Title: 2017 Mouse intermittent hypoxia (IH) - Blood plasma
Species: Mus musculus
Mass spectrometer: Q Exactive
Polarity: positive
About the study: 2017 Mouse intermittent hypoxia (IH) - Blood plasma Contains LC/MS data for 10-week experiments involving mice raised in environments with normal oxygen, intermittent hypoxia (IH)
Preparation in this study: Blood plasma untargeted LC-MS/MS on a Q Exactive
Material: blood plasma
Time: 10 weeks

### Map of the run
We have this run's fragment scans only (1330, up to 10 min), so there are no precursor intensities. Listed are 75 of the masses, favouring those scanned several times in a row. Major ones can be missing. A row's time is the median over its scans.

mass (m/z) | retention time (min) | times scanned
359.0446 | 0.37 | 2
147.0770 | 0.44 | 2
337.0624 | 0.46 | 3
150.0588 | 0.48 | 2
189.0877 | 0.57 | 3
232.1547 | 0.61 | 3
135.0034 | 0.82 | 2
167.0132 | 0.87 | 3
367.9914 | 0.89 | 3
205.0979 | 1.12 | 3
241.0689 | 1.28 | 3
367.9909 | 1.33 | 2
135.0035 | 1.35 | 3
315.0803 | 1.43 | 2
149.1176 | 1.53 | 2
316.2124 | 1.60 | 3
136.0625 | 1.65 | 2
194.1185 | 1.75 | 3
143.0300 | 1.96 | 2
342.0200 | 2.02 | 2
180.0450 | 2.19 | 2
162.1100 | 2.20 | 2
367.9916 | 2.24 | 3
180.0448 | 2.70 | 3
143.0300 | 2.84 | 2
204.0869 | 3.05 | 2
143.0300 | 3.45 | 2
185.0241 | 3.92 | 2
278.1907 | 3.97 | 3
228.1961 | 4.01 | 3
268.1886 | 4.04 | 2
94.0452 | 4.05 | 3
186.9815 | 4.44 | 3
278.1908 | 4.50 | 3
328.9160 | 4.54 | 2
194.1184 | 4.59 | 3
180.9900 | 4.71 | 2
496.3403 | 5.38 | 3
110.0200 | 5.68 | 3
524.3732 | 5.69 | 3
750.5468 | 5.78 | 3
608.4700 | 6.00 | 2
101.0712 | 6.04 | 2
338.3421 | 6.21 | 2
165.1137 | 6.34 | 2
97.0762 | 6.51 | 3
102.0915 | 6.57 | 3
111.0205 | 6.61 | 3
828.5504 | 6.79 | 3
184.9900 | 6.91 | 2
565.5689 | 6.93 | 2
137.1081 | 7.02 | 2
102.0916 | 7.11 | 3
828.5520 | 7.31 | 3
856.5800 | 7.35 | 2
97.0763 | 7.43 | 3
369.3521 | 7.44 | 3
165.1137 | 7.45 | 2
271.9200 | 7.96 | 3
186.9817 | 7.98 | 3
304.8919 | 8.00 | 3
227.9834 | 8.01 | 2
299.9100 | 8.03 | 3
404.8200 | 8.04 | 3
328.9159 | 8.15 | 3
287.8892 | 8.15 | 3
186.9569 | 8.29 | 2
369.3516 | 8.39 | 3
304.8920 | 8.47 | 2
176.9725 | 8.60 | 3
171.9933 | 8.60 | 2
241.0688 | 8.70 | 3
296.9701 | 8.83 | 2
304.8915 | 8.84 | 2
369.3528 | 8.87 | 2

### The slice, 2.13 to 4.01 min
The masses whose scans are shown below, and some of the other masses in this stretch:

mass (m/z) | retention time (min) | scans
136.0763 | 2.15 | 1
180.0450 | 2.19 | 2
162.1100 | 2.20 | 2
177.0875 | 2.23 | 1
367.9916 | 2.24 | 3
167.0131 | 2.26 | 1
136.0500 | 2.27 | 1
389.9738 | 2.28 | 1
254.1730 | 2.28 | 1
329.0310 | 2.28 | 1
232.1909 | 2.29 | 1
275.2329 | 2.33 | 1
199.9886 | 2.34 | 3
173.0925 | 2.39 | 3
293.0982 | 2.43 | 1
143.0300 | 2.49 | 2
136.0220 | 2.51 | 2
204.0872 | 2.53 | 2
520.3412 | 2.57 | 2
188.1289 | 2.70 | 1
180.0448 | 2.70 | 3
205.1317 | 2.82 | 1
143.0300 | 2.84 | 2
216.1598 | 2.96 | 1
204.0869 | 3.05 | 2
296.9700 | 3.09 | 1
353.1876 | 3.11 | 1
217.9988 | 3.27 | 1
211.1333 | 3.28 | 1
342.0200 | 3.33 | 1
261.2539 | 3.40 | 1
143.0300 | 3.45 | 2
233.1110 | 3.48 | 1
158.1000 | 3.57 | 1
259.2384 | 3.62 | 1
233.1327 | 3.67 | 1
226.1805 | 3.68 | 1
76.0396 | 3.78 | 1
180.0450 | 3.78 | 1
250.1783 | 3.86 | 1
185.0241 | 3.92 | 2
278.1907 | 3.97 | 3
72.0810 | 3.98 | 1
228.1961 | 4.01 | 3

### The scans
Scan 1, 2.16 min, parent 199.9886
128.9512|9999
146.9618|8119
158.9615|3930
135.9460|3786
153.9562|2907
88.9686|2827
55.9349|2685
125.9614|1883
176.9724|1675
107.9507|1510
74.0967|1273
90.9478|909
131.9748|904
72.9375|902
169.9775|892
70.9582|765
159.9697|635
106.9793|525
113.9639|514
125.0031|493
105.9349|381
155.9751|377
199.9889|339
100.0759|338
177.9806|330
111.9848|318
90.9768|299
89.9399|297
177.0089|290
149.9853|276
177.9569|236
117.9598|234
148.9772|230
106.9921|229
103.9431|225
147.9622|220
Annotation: Reads as inorganic or metal-containing ion.

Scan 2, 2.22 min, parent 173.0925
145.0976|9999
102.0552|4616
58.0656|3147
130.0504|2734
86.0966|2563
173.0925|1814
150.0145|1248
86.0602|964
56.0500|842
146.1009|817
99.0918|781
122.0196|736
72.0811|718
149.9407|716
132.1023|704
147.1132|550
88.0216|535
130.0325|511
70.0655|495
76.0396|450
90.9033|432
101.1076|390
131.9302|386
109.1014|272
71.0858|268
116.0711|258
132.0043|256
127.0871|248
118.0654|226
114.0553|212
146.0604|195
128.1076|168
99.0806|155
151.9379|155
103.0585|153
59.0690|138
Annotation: Tentative composition C7H13N2O3+. Likely class: Carboxylic acids and derivatives.
Peak assignments: 173.0925: C7H13N2O3+ (precursor); 145.0976: C6H13N2O2+; 130.0504: C5H8NO3+; 102.0552: C4H8NO2+; 99.0918: C5H11N2+; 86.0966: C5H12N+; 86.0602: C4H8NO+; 76.0396: C2H6NO2+; 72.0811: C4H10N+; 70.0655: C4H8N+; 58.0656: C3H8N+; 56.0500: C3H6N+

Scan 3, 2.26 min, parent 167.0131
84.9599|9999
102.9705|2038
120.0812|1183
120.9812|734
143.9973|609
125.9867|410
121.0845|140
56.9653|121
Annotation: Likely calcium adduct ion: CaC5H7N2O2+.

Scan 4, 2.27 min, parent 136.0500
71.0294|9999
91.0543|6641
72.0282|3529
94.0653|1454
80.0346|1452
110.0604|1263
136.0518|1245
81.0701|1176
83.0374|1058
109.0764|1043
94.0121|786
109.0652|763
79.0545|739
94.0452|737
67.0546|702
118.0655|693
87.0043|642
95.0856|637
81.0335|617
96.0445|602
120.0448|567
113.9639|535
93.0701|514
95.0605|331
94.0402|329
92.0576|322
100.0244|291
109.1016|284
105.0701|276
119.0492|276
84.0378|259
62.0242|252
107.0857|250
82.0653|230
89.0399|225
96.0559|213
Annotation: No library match. No formula scored well. Low-mass fragments fit 91.0543 C7H7+, 81.0701 C6H9+, 67.0546 C5H7+.

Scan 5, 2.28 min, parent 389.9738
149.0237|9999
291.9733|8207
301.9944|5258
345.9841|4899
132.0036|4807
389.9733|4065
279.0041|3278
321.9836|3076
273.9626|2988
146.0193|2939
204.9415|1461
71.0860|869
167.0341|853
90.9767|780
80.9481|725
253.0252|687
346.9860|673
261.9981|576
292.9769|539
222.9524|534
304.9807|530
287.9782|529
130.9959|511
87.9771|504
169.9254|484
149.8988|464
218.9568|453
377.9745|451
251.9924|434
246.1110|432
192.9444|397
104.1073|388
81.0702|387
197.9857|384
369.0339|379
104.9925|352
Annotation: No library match. No formula scored well. Precursor loses CO2 to 345.9841. Low-mass fragments fit 71.0860 C5H11+.

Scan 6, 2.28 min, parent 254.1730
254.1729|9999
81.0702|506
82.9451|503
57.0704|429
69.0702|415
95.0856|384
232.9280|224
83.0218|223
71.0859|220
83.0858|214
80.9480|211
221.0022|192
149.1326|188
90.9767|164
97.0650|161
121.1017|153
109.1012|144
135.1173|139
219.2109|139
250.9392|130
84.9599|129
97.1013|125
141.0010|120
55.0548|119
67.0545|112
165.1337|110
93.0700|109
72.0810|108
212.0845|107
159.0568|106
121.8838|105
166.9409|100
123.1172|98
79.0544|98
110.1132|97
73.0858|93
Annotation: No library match. No formula scored well. Low-mass fragments fit 97.1013 C7H13+, 83.0858 C6H11+, 72.0810 C4H10N+, 71.0859 C5H11+, 69.0702 C5H9+, 57.0704 C4H9+, 55.0548 C4H7+.

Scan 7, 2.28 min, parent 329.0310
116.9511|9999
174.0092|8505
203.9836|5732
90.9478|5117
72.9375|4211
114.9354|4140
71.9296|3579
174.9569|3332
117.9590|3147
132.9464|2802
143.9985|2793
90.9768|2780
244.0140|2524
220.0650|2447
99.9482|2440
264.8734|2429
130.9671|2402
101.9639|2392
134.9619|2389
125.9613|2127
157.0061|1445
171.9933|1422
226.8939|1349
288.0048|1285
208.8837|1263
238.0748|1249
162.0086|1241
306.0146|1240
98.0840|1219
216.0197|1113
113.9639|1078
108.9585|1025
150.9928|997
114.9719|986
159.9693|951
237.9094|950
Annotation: Reads as inorganic or metal-containing ion.

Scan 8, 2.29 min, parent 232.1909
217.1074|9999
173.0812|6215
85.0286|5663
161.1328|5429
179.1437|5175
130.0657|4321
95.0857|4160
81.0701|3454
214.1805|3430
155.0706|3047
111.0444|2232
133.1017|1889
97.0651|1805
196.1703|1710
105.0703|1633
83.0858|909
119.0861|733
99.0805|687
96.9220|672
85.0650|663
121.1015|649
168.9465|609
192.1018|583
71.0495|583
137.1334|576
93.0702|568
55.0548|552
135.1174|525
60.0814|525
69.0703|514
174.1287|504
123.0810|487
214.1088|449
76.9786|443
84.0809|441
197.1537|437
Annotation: Tentative composition C12H26NO3+. The call may need more than this one scan.
Peak assignments: 214.1805: C12H24NO2+; 197.1537: C12H21O2+; 196.1703: C12H22NO+; 179.1437: C12H19O+; 161.1328: C12H17+; 137.1334: C10H17+; 135.1174: C10H15+; 133.1017: C10H13+; 123.0810: C8H11O+; 121.1015: C9H13+; 119.0861: C9H11+; 111.0444: C6H7O2+; 105.0703: C8H9+; 99.0805: C6H11O+; 97.0651: C6H9O+; 95.0857: C7H11+; 93.0702: C7H9+; 85.0650: C5H9O+; 85.0286: C4H5O2+; 84.0809: C5H10N+; 83.0858: C6H11+; 81.0701: C6H9+; 71.0495: C4H7O+; 69.0703: C5H9+; 60.0814: C3H10N+; 55.0548: C4H7+

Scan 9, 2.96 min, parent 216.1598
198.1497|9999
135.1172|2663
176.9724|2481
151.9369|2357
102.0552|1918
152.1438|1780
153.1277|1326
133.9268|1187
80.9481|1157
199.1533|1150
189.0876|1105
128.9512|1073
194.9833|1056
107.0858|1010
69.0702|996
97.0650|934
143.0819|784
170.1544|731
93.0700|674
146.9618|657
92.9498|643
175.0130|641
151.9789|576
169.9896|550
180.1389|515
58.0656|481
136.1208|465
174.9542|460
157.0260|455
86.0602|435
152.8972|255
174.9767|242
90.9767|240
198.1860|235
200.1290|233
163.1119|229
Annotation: Likely formula C11H21NO3 ([M+H]+, ion C11H22NO3+).
Possible structures for C11H21NO3 [M+H]+ (probability): 11-amino-11-oxoundecanoic acid, NC(=O)CCCCCCCCCC(=O)O (in silico), p=0.12; none of these, p=0.88
Peak assignments: 198.1497: C11H20NO2+; 180.1389: C11H18NO+; 170.1544: C10H20NO+; 153.1277: C10H17O+; 152.1438: C10H18N+; 135.1172: C10H15+; 107.0858: C8H11+; 102.0552: C4H8NO2+; 97.0650: C6H9O+; 93.0700: C7H9+; 86.0602: C4H8NO+; 69.0702: C5H9+; 58.0656: C3H8N+

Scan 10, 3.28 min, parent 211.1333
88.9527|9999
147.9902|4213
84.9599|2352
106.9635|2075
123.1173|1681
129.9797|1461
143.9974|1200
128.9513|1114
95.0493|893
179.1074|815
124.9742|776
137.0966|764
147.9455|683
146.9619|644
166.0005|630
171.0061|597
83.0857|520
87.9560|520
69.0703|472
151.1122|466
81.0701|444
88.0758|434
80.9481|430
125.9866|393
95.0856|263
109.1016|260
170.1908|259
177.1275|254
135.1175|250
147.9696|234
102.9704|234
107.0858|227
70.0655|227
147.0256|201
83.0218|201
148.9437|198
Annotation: Tentative composition C12H19O3+. Some main peaks are unassigned, so the spectrum may be mixed.

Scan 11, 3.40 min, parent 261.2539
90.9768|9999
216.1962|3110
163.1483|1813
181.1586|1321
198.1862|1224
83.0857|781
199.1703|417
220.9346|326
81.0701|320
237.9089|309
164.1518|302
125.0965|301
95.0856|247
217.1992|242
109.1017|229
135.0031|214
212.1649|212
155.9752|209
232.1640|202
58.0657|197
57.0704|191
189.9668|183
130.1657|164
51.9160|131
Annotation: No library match. No formula scored well. Precursor loses C2H7N to 216.1962. Low-mass fragments fit 83.0857 C6H11+.

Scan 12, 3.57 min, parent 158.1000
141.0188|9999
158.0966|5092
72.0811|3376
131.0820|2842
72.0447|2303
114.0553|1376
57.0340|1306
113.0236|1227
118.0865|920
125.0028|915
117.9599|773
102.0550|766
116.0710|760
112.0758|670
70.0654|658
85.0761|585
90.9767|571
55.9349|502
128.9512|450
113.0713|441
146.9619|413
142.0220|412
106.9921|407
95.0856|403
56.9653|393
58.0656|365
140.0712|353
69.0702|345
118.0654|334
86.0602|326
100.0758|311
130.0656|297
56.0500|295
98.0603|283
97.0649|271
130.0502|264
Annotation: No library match. No formula scored well. Low-mass fragments fit 72.0811 C4H10N+, 70.0654 C4H8N+.

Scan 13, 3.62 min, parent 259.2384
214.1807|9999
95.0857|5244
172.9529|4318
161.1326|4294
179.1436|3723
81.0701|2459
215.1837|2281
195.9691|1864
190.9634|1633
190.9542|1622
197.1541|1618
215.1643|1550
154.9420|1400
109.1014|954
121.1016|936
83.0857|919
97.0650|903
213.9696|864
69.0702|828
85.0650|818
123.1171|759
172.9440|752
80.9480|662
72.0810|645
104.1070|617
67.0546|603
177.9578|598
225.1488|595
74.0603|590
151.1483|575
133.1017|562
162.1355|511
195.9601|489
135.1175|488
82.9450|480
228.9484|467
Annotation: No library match. No formula scored well. Precursor loses C2H7N to 214.1807. Low-mass fragments fit 151.1483 C11H19+, 123.1171 C9H15+, 109.1014 C8H13+, 104.1070 C5H14NO+, 95.0857 C7H11+, 83.0857 C6H11+, 81.0701 C6H9+, 74.0603 C3H8NO+, 72.0810 C4H10N+, 69.0702 C5H9+, 67.0546 C5H7+.

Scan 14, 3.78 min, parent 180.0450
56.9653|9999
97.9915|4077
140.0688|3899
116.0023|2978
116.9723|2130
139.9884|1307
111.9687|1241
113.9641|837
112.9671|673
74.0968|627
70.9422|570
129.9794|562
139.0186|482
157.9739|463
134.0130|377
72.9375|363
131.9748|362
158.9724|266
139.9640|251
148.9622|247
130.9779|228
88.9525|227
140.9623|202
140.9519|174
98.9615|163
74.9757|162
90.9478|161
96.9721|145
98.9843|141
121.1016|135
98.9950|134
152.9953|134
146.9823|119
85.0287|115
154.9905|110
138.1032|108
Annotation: Likely calcium adduct ion: CaC6H10N3O+. A better scan would help confirm this.

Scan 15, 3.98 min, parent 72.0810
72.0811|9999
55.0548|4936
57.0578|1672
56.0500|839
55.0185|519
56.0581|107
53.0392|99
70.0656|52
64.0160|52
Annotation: Likely formula C4H9N ([M+H]+, ion C4H10N+).
Possible structures (probability): Pyrrolidine, C1CCNC1 as [M+H]+, p=0.24; 1-amino-2-methylpropan-2-ol, CC(C)(O)CN as [M+H-H2O]+, p=0.05; none of these, p=0.71
Peak assignments: 72.0811: C4H10N+ (precursor); 56.0500: C3H6N+; 55.0548: C4H7+

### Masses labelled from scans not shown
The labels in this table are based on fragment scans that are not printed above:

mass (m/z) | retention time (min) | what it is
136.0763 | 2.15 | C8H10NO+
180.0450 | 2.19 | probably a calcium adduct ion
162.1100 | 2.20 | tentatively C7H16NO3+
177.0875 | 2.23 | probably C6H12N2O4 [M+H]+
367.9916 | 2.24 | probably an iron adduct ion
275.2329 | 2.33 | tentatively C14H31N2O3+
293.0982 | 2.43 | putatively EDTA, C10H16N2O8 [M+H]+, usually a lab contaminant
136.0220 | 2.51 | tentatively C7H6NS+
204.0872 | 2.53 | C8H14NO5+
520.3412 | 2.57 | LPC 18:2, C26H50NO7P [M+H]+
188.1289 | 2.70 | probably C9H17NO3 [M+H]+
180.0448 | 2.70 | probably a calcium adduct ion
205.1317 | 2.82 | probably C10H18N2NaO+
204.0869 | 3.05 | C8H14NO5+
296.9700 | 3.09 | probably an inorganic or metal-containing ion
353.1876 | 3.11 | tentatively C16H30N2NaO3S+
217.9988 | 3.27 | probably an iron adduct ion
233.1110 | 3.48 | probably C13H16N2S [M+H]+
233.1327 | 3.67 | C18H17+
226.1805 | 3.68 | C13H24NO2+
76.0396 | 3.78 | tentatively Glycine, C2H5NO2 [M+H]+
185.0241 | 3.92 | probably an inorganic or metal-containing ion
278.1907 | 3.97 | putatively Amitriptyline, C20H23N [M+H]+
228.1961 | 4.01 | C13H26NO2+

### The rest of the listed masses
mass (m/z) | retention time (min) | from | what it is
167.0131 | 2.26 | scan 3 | probably a calcium adduct ion
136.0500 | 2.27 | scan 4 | unlabelled
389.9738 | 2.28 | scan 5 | unlabelled
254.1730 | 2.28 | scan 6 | unlabelled
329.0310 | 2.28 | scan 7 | probably an inorganic or metal-containing ion
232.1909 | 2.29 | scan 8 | tentatively C12H26NO3+
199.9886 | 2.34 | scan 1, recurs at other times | probably an inorganic or metal-containing ion (perhaps background, or a peak's tail)
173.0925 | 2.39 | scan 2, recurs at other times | tentatively C7H13N2O3+ (perhaps background, or a peak's tail)
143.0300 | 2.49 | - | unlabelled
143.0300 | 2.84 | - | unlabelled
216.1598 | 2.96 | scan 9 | probably C11H21NO3 [M+H]+
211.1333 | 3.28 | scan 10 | tentatively C12H19O3+ (the spectrum may be mixed)
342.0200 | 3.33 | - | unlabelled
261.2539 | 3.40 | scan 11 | unlabelled
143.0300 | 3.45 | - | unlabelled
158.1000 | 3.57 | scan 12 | unlabelled
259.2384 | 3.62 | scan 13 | unlabelled
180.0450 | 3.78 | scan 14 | probably a calcium adduct ion
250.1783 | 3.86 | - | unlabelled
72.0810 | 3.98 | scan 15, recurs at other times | probably C4H9N [M+H]+ (perhaps background, or a peak's tail)